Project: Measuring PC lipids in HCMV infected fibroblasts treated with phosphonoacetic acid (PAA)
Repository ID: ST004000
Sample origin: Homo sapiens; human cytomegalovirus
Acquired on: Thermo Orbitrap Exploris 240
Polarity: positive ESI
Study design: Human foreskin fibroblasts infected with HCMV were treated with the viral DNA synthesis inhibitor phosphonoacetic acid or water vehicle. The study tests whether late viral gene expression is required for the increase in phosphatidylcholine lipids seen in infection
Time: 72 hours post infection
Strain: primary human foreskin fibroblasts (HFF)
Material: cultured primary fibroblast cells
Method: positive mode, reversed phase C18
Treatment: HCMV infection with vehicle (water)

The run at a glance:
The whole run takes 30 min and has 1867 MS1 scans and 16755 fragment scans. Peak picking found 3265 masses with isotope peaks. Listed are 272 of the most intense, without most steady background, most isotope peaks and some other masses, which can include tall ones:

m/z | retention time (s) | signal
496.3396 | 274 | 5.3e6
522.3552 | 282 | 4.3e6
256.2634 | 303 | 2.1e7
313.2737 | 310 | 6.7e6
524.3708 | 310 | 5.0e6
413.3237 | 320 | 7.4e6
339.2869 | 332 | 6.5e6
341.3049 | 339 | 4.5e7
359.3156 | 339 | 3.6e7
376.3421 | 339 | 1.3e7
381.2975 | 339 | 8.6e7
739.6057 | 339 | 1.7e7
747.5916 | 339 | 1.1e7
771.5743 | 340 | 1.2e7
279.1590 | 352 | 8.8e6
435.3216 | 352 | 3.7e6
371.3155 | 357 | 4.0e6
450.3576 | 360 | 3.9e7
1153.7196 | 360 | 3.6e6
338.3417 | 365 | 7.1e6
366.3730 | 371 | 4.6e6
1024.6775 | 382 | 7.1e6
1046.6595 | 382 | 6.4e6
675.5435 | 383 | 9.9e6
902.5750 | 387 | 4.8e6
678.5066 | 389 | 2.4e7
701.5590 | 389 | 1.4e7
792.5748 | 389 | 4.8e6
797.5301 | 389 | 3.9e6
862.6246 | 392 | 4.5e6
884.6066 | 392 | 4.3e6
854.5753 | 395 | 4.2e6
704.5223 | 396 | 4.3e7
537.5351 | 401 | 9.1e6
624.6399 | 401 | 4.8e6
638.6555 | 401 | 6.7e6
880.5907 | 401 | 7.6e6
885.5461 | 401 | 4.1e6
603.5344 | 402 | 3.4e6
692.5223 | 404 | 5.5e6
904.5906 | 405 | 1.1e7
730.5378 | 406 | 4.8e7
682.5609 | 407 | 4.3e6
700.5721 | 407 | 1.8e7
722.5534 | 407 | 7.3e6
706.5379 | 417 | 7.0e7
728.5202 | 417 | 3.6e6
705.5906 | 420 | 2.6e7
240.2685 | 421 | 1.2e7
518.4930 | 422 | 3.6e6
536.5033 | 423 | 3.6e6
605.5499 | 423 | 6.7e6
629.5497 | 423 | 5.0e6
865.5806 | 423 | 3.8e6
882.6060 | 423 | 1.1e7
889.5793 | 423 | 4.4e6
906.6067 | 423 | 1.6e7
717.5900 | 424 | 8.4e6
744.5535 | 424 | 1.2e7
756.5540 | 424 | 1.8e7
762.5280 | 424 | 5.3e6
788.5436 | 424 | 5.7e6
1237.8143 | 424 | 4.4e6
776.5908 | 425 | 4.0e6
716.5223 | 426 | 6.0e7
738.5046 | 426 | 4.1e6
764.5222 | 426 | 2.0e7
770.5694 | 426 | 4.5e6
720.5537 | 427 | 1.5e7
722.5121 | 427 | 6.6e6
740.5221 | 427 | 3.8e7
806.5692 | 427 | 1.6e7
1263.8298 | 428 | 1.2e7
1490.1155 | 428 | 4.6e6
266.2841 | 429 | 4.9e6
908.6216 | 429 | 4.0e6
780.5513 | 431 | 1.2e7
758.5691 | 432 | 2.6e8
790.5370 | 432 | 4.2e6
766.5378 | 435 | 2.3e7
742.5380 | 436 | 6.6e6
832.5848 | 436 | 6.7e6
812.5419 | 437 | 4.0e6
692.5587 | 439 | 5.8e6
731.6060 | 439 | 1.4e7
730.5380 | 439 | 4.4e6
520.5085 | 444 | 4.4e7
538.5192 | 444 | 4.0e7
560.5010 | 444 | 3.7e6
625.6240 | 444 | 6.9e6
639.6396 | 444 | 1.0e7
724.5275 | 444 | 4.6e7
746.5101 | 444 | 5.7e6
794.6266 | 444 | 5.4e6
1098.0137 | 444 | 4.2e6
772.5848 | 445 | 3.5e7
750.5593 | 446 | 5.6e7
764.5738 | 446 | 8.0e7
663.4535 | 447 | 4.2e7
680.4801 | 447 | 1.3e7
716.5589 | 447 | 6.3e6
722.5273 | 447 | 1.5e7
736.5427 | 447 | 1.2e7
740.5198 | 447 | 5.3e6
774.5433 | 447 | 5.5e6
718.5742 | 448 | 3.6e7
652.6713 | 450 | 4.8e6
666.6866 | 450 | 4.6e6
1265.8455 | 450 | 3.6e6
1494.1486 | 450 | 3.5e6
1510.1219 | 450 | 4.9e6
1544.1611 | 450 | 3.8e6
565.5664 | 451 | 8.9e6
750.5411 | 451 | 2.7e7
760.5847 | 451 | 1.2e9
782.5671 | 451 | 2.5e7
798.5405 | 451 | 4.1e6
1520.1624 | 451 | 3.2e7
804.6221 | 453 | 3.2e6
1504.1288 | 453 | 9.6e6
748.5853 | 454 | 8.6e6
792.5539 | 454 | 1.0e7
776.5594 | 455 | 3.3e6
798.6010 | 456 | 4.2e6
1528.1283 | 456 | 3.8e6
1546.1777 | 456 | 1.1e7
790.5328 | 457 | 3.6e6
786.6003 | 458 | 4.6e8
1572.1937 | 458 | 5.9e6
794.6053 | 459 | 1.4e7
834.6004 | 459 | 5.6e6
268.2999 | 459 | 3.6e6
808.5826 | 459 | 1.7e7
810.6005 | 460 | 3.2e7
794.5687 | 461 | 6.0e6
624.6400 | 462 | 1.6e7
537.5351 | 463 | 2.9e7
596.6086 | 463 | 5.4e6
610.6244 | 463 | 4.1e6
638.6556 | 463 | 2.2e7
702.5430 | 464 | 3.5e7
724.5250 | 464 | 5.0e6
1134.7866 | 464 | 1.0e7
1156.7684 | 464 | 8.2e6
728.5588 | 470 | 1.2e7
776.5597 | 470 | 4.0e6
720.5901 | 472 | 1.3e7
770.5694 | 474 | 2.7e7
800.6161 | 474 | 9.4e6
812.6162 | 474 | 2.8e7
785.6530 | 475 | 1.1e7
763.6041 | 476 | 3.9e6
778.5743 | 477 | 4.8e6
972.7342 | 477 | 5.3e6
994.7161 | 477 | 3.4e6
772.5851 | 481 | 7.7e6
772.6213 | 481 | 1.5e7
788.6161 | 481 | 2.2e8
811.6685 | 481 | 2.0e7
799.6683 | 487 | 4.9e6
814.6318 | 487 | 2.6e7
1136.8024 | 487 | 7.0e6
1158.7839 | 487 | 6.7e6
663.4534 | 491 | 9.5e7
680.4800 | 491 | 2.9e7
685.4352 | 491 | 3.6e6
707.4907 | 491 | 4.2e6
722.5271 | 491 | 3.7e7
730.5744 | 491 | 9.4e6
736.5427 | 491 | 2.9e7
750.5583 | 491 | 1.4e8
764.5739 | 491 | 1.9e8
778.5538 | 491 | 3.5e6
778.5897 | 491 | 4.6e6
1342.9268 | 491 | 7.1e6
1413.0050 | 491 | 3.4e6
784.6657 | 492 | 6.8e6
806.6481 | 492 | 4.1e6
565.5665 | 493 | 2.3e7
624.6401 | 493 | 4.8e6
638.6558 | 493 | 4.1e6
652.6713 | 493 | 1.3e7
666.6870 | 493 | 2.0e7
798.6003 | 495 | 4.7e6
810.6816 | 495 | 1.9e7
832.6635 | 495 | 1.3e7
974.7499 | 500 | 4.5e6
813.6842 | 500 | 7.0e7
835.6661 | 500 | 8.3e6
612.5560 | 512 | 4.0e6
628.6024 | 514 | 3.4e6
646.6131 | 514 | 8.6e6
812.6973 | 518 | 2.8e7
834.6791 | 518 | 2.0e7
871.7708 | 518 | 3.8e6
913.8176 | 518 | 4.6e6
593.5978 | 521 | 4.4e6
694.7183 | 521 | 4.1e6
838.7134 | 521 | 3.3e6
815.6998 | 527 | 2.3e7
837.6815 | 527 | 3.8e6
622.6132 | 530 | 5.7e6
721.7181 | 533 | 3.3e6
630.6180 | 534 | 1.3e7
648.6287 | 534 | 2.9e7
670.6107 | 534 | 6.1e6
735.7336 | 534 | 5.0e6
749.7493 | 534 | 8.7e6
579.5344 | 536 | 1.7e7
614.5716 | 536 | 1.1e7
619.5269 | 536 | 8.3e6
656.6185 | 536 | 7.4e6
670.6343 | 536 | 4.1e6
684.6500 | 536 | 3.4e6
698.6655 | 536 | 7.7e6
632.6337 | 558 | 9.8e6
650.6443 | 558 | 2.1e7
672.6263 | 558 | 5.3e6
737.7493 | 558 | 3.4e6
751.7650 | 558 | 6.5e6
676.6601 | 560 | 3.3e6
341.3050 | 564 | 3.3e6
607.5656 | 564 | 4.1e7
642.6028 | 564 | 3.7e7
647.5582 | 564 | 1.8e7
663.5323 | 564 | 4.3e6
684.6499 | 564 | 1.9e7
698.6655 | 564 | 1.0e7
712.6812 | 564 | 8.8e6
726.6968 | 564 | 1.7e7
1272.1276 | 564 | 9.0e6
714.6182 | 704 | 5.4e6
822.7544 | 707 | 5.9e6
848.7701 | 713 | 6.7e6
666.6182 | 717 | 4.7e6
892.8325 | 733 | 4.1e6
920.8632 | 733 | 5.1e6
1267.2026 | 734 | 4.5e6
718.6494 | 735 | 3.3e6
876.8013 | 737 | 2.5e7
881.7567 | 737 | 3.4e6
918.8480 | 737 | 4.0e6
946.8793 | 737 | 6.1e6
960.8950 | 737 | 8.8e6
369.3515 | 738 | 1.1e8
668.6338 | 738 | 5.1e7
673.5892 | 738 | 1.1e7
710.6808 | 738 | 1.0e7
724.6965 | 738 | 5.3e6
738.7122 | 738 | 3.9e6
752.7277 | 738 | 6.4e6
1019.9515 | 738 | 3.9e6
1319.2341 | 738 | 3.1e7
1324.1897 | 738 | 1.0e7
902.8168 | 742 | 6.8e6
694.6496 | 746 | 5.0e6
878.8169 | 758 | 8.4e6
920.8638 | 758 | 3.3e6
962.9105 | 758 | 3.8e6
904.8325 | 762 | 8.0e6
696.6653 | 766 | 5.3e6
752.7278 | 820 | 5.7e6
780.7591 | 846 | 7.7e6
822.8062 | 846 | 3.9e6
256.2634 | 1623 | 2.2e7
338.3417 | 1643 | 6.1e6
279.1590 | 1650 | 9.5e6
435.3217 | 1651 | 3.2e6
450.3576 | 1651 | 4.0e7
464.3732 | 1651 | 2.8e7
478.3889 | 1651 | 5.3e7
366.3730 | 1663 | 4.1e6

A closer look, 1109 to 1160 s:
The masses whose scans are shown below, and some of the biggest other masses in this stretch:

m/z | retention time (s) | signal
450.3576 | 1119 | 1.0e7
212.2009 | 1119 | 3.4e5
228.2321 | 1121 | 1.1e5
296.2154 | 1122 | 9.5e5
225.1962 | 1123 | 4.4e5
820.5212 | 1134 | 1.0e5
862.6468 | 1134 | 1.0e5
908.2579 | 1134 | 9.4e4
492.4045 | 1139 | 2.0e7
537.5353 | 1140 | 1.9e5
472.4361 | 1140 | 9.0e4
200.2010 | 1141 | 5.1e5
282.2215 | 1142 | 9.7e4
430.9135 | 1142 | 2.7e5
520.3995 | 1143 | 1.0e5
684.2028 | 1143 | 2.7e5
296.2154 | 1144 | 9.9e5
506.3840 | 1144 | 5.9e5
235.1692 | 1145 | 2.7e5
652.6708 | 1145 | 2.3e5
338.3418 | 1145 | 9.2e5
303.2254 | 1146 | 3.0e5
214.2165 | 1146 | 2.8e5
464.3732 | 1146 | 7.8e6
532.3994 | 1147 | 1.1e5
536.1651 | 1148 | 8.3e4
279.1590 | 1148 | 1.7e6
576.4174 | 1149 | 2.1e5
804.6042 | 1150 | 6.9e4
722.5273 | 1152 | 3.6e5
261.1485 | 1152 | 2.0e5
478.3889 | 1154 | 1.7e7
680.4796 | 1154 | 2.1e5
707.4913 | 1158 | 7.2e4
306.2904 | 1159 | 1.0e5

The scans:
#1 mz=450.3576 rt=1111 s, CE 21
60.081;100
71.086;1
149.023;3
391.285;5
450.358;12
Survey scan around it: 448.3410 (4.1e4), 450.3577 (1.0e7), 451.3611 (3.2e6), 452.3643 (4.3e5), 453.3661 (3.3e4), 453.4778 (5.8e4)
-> Ion formula C27H48NO4+; adduct and structure open. (p = 0.97)

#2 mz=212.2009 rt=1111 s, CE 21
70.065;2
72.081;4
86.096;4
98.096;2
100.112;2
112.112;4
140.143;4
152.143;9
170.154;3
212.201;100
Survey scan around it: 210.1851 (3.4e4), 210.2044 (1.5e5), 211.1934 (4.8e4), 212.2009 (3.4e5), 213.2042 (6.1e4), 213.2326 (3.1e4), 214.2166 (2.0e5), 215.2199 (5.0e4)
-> Ion formula C13H26NO+; adduct and structure open. (p = 0.99)

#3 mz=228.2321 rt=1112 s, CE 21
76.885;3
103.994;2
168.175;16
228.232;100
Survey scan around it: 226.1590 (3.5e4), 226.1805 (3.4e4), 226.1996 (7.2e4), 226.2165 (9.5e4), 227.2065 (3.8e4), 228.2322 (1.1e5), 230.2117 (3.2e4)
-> Ion formula C14H30NO+; adduct and structure open. (p = 0.92)

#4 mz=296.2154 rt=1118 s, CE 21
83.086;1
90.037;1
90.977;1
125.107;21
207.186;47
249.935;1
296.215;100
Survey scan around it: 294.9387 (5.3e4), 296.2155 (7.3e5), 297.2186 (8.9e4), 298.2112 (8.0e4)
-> Formula only (level 4): C16H29N3S, [M+H]+.

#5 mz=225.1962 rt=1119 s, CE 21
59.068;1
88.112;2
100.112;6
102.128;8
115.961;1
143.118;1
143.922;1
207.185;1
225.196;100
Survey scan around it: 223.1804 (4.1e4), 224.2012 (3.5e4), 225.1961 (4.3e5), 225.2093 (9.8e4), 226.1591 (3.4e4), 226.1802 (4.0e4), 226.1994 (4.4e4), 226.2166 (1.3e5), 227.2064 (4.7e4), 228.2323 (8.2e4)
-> Best structure, with high confidence: Dicyclohexylurea, O=C(NC1CCCCC1)NC1CCCCC1 (C13H24N2O, [M+H]+). (p = 0.92). Likely class: Organic carbonic acids and derivatives.
Structure candidates for C13H24N2O [M+H]+, most likely first: 0.92 Dicyclohexylurea, O=C(NC1CCCCC1)NC1CCCCC1 | 0.08 none of these

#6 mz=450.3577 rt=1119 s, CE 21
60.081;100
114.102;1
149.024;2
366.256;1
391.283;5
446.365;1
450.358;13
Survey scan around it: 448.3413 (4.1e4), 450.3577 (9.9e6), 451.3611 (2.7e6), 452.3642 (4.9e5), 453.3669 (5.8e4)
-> Ion formula C27H48NO4+; adduct and structure open. (p = 0.97)

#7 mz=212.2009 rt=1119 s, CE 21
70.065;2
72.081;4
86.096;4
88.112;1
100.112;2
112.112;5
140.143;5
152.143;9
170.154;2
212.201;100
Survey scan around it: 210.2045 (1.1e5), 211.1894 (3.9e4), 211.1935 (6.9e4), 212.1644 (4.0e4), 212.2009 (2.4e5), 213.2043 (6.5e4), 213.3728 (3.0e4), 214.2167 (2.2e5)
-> Ion formula C13H26NO+; adduct and structure open. (p = 0.99)

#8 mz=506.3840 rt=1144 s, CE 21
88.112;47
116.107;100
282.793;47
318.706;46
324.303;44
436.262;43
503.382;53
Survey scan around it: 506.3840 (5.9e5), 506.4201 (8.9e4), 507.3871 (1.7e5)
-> Tentative composition C30H52NO5+. (p = 0.85)

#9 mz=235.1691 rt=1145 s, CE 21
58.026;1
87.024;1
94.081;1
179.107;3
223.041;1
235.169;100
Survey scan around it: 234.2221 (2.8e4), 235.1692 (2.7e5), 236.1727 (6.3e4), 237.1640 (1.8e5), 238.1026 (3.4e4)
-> Mass differences fit C4H8 to 179.107. Tentative composition C15H23O2+.

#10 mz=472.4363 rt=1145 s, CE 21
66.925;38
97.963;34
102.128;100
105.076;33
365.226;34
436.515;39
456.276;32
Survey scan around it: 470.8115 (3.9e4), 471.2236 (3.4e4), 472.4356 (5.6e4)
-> Tentative composition C28H58NO4+. A better scan would help confirm this. Much of the strong signal is not assigned to this ion.

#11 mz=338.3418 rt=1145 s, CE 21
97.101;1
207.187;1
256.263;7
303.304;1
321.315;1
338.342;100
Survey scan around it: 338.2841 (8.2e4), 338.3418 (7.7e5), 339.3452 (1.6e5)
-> Mass differences fit NH3 to 321.315, H2O + NH3 to 303.304. Likely formula C22H43NO ([M+H]+, ion C22H44NO+). (p = 0.89)

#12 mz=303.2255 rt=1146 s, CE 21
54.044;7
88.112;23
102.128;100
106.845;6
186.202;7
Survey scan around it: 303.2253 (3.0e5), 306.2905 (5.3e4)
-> Formula: undetermined. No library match.

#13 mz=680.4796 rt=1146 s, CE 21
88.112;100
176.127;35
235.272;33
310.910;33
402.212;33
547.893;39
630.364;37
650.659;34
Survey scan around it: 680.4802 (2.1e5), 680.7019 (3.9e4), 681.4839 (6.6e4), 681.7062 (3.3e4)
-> Ion formula C42H67NO4P+; adduct and structure open. Another ion of the same compound would help confirm this. Much of the strong signal is not assigned to this ion.

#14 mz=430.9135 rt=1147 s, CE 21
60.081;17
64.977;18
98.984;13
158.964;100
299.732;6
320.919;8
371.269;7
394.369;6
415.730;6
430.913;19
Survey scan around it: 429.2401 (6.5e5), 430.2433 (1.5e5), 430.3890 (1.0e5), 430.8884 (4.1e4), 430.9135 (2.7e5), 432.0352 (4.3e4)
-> Likely salt cluster ion. A better scan would help confirm this. (p = 0.78) The spectrum may be mixed.

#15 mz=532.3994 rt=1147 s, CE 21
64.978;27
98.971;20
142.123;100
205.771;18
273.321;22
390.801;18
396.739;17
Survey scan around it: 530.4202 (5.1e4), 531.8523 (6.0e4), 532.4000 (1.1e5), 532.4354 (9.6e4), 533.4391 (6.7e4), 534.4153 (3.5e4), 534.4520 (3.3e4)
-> Tentative composition C32H54NO5+. A better scan would help confirm this. Much of the strong signal is not assigned to this ion. The spectrum may be mixed.

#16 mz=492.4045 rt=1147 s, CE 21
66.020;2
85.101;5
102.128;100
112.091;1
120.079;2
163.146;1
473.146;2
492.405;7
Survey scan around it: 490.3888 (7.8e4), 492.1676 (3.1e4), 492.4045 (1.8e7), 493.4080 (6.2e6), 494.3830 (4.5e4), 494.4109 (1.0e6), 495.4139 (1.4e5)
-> Tentative composition C30H54NO4+. A better scan would help confirm this. (p = 0.80)

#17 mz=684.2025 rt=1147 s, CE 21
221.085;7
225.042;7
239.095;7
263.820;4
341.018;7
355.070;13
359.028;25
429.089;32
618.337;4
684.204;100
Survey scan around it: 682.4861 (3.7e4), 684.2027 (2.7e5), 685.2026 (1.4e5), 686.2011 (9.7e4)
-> Likely siloxane background ion. (p = 0.95)

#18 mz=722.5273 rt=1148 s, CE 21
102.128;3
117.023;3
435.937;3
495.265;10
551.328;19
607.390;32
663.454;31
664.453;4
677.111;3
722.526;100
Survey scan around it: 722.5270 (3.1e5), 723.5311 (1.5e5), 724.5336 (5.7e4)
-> Mass differences fit C3H9N to 663.454. Formula: undetermined. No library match.

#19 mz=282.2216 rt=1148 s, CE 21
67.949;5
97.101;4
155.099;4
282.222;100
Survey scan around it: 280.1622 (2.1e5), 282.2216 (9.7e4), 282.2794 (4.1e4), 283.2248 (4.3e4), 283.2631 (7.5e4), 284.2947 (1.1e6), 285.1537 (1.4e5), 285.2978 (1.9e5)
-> Tentative composition C20H28N+.

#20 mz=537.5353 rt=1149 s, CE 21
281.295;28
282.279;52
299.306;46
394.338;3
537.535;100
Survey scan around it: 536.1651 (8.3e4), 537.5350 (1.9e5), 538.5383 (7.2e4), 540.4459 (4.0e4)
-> Tentatively N-[2-(hexadecanoylamino)ethyl]hexadecanamide, CCCCCCCCCCCCCCCC(=O)NCCNC(=O)CCCCCCCCCCCCCCC or a related isomer (C34H68N2O2, [M+H]+). (p = 0.51).
Structure candidates for C34H68N2O2 [M+H]+, most likely first: 0.40 N-[2-(hexadecanoylamino)ethyl]hexadecanamide, CCCCCCCCCCCCCCCC(=O)NCCNC(=O)CCCCCCCCCCCCCCC | 0.60 none of these

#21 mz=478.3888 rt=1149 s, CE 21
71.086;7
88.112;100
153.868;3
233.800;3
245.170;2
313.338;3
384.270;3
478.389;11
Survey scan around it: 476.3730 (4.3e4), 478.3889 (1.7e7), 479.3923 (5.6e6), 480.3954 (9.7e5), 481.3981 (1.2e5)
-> Tentative composition C29H52NO4+. (p = 0.74) Likely class: Steroids and steroid derivatives.

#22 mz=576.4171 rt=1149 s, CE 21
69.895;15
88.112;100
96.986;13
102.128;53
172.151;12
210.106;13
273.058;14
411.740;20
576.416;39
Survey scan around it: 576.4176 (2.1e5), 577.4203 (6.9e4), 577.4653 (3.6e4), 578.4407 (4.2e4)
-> Formula: undetermined. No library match.

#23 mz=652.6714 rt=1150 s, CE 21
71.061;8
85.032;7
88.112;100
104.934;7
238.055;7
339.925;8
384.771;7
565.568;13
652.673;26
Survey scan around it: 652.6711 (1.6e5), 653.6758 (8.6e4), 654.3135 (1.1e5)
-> Candidate ion formulas, none certain: C41H86N3O2+, score 0.22. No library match.

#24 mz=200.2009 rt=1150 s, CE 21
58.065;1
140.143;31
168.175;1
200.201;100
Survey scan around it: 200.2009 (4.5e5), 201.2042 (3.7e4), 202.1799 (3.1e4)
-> Likely formula C12H25NO ([M+H]+, ion C12H26NO+). (p = 0.76)

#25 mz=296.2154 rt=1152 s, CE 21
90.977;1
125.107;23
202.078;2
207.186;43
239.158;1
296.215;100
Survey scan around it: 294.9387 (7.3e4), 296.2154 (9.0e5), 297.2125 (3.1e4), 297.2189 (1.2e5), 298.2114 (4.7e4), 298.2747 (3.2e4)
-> Candidate ion formulas, none certain: C16H30N3S+, score 0.88. Top candidate: [M+H]+ of C16H29N3S. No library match.

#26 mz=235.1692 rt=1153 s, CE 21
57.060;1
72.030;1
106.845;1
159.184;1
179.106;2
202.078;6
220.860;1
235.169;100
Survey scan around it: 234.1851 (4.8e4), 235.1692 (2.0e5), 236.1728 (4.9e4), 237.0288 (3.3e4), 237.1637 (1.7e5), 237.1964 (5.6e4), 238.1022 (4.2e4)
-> Mass differences fit C4H8 to 179.106. Ion formula C15H23O2+; adduct and structure open. A better scan would help confirm this.

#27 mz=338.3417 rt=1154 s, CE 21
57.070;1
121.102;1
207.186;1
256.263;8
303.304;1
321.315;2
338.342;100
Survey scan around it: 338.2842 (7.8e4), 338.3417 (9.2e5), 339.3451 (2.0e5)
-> Mass differences fit NH3 to 321.315, H2O + NH3 to 303.304. Likely formula C22H43NO ([M+H]+, ion C22H44NO+). (p = 0.86)

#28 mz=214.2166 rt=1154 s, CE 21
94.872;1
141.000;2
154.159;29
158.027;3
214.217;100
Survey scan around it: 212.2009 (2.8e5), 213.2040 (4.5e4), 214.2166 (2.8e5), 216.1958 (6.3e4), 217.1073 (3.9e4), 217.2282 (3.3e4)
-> Likely formula C13H27NO ([M+H]+, ion C13H28NO+). (p = 0.94)

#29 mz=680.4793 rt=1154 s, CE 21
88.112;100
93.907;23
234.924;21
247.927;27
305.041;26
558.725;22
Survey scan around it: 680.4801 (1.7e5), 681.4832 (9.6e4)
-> Tentative composition C42H67NO4P+. Another ion of the same compound would help confirm this.

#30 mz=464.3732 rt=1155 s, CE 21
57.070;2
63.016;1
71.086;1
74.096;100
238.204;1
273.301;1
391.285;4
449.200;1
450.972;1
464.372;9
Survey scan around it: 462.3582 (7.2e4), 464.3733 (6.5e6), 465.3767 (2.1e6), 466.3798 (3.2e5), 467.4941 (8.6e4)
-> Tentative composition C28H50NO4+. (p = 0.81)

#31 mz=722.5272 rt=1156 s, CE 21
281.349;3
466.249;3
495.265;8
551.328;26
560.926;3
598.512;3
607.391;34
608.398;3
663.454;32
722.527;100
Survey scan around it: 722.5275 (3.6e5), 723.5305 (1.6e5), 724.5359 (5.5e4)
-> Mass differences fit C3H9N to 663.454. Candidate ion formulas, none certain: C45H73NO4P+, score 0.44. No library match.

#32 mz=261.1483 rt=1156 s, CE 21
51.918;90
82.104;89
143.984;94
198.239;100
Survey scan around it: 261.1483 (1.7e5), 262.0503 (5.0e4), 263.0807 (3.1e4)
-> Ion formula C16H21O3+; adduct and structure open. A better scan would help confirm this.

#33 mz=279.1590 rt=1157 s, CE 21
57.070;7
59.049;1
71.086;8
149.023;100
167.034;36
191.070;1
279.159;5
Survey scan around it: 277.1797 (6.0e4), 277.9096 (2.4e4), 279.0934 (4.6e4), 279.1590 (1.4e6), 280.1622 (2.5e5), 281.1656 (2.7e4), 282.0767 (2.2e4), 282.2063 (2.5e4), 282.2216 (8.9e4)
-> Tentatively MEHP, CCCCC(CC)COC(=O)c1ccccc1C(=O)O (C16H22O4, [M+H]+). (p = 0.67). Likely class: Benzene and substituted derivatives.
Structure candidates for C16H22O4 [M+H]+, most likely first: 0.67 MEHP, CCCCC(CC)COC(=O)c1ccccc1C(=O)O | 0.04 Octyl hydrogen phthalate, CCCCCCCCOC(=O)c1ccccc1C(=O)O | 0.29 none of these

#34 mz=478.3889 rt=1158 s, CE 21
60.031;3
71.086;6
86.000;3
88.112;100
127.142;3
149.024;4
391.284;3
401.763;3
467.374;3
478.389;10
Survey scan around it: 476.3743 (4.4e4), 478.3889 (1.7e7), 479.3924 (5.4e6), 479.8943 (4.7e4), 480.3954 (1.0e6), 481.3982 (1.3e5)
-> Tentative composition C29H52NO4+. (p = 0.78)

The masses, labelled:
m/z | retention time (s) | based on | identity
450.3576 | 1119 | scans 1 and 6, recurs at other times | C27H48NO4+ (perhaps background, or a peak's tail)
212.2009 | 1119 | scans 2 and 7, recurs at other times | C13H26NO+ (perhaps background, or a peak's tail)
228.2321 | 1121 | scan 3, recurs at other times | C14H30NO+ (perhaps background, or a peak's tail)
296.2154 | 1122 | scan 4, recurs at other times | probably C16H29N3S [M+H]+ (perhaps background, or a peak's tail)
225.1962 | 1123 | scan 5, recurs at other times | Dicyclohexylurea, C13H24N2O [M+H]+, usually a lab contaminant (perhaps background, or a peak's tail)
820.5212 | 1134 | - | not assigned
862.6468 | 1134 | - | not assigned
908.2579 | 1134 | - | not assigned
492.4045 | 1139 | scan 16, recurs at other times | tentatively C30H54NO4+ (perhaps background, or a peak's tail)
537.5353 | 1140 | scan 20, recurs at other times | tentatively N-[2-(hexadecanoylamino)ethyl]hexadecanamide or an isomer, C34H68N2O2 [M+H]+, usually a lab contaminant (perhaps background, or a peak's tail)
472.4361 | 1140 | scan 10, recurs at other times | tentatively C28H58NO4+ (the spectrum may be mixed) (perhaps background, or a peak's tail)
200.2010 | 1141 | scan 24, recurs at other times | probably C12H25NO [M+H]+ (perhaps background, or a peak's tail)
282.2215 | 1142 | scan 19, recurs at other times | tentatively C20H28N+ (perhaps background, or a peak's tail)
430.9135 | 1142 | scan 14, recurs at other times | probably a salt cluster ion (perhaps background, or a peak's tail)
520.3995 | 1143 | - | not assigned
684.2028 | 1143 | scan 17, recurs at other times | probably a siloxane background ion (perhaps background, or a peak's tail)
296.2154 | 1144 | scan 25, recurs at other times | not assigned (perhaps background, or a peak's tail)
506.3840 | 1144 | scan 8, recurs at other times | tentatively C30H52NO5+ (perhaps background, or a peak's tail)
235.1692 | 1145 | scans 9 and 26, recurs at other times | tentatively C15H23O2+ (perhaps background, or a peak's tail)
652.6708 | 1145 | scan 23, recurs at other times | not assigned (perhaps background, or a peak's tail)
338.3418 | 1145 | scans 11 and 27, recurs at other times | probably C22H43NO [M+H]+ (perhaps background, or a peak's tail)
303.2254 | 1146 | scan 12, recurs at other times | not assigned (perhaps background, or a peak's tail)
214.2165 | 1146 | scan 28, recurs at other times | probably C13H27NO [M+H]+ (perhaps background, or a peak's tail)
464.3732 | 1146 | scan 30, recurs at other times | tentatively C28H50NO4+ (perhaps background, or a peak's tail)
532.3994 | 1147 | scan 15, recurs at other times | tentatively C32H54NO5+ (the spectrum may be mixed) (perhaps background, or a peak's tail)
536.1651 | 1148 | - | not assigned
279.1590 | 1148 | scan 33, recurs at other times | tentatively MEHP, C16H22O4 [M+H]+, usually a lab contaminant (perhaps background, or a peak's tail)
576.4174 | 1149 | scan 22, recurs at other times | not assigned (perhaps background, or a peak's tail)
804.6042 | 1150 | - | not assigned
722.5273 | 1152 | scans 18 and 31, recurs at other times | not assigned (perhaps background, or a peak's tail)
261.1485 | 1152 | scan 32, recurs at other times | probably C16H21O3+ (perhaps background, or a peak's tail)
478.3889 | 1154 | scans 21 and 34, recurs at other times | tentatively C29H52NO4+ (perhaps background, or a peak's tail)
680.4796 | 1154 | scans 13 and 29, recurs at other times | probably C42H67NO4P+ (the spectrum may be mixed) (perhaps background, or a peak's tail)
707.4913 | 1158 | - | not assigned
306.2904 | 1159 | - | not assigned